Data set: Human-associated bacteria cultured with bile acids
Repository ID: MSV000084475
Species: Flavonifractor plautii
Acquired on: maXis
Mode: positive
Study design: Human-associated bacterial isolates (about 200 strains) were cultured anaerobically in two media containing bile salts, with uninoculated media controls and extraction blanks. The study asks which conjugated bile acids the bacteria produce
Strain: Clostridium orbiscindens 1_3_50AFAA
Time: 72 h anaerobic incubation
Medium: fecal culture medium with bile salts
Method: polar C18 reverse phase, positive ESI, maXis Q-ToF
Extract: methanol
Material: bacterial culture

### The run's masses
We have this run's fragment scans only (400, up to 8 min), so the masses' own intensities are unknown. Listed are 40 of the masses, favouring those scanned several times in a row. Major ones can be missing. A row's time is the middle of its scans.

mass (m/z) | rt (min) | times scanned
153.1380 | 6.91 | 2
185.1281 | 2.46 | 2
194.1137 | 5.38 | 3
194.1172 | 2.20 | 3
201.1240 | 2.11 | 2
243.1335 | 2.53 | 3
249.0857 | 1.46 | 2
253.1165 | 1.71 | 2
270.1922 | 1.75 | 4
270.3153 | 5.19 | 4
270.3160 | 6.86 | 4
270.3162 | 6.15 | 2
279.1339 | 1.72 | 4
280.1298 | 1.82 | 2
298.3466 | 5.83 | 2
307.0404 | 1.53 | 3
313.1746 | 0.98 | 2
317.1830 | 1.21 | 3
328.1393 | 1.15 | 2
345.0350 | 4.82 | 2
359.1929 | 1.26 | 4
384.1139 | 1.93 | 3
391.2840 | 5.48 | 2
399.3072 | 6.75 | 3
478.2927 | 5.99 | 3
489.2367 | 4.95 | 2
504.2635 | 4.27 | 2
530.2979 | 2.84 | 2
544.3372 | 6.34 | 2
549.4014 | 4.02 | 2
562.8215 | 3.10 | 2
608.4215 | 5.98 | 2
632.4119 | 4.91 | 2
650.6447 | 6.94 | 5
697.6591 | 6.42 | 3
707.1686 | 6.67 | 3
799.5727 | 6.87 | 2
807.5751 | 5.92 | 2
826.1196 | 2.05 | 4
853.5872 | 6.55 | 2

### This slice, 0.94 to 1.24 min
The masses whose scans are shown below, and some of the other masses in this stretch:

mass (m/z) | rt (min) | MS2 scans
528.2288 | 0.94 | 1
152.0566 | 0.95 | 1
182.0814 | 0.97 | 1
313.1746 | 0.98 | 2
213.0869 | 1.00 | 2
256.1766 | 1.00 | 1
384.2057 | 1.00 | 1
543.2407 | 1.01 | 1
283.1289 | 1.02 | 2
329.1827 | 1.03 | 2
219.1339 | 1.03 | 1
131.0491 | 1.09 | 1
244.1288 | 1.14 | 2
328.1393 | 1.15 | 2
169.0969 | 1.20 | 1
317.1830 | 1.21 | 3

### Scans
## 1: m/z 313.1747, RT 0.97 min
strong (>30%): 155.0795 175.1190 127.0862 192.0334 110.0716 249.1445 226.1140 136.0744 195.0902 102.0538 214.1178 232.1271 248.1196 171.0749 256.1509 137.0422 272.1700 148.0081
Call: Formula: undetermined. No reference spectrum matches.

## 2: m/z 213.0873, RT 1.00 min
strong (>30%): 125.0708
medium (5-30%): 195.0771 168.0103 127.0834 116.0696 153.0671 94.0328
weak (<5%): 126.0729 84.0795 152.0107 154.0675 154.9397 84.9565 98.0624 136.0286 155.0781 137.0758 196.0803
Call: Ion C9H13N2O4+, likely [M+H]+ of C9H12N2O4; structure open.
Structure candidates for C9H12N2O4 [M+H]+, most likely first: 0.15 O=C(O)CC1NC(=O)C2CCCN2C1=O | 0.03 CNCC=C1OC2CC(=O)N2C1C(=O)O (in silico) | 0.82 none of these
Peaks: 195.0771 C9H11N2O3+ (loss of H2O) | 125.0708 C6H9N2O+ (loss of C3H4O3) | 116.0696 C5H10NO2+ (loss of C4H3NO2)

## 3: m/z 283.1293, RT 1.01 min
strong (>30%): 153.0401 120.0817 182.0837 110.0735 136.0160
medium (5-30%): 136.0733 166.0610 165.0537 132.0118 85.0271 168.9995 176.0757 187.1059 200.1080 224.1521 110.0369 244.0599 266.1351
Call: Best ion formula, uncertain: C13H19N2O5+. This scan alone may not settle the call.

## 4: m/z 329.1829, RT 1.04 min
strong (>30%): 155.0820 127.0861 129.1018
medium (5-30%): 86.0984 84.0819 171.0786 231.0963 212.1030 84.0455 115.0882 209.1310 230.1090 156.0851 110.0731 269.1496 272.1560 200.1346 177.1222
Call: Best ion formula, uncertain: C14H25N4O5+. This scan alone may not settle the call.
Peaks: 269.1496 C13H21N2O4+ (loss of CH4N2O) | 231.0963 C9H15N2O5+ (loss of C5H10N2) | 212.1030 C9H14N3O3+ | 177.1222 C7H17N2O3+ | 171.0786 C10H9N3+• | 155.0820 C7H11N2O2+ | 129.1018 C6H13N2O+ | 127.0861 C6H11N2O+

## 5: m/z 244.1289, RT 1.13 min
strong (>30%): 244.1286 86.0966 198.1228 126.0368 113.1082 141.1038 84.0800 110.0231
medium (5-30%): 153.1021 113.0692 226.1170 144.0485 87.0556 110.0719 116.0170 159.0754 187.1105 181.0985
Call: Best ion formula, uncertain: C10H18N3O4+.

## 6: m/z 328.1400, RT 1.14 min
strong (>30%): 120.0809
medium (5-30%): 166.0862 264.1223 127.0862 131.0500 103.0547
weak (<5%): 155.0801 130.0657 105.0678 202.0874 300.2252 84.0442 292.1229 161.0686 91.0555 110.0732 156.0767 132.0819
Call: Ion C15H22NO7+, likely [M+H]+ of C15H21NO7; structure open.
Peaks: 264.1223 C14H18NO4+ (loss of CH2O2 + H2O) | 166.0862 C9H12NO2+ | 131.0500 C9H7O+ | 120.0809 C8H10N+ | 103.0547 C8H7+

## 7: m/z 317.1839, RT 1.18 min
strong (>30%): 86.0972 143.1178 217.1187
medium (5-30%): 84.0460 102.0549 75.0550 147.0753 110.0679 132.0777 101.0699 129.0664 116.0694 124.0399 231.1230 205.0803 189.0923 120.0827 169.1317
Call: Best ion formula, uncertain: C18H25N2O3+. The call may need more than this one scan.
Peaks: 147.0753 C5H11N2O3+ | 143.1178 C7H15N2O+ | 129.0664 C5H9N2O2+ | 124.0399 C6H6NO2+ | 102.0549 C4H8NO2+ | 101.0699 C4H9N2O+ | 86.0972 C5H12N+ | 75.0550 C2H7N2O+

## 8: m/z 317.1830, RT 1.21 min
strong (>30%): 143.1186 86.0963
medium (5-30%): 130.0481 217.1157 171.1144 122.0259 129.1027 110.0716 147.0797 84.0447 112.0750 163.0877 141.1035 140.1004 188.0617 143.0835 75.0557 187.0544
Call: Best ion formula, uncertain: C13H25N4O5+. This scan alone may not settle the call.
Structure candidates for C13H24N4O5 [M+H]+, most likely first: 0.11 Gly-Leu-Gln, CC(C)CC(NC(=O)CN)C(=O)NC(CCC(N)=O)C(=O)O | 0.08 Gly-Ile-Gln, CCC(C)C(NC(=O)CN)C(=O)NC(CCC(N)=O)C(=O)O | 0.81 none of these
Peaks: 147.0797 C10H11O+ | 143.1186 C7H15N2O+ | 129.1027 C6H13N2O+ | 112.0750 C6H10NO+ | 110.0716 C5H8N3+ | 86.0963 C5H12N+ | 84.0447 C4H6NO+ | 75.0557 C2H7N2O+

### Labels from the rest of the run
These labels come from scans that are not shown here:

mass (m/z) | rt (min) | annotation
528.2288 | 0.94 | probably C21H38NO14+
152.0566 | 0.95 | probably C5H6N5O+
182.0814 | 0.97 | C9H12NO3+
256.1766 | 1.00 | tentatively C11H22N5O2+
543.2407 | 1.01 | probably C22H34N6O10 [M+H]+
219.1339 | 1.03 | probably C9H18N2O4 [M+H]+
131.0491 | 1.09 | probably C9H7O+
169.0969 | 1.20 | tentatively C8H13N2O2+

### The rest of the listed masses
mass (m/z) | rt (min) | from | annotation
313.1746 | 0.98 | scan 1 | unlabelled
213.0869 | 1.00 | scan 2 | probably C9H12N2O4 [M+H]+
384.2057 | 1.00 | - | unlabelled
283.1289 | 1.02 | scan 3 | tentatively C13H19N2O5+
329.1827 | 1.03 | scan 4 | tentatively C14H25N4O5+
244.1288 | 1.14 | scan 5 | tentatively C10H18N3O4+
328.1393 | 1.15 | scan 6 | probably C15H21NO7 [M+H]+
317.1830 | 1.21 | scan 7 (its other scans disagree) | tentatively C18H25N2O3+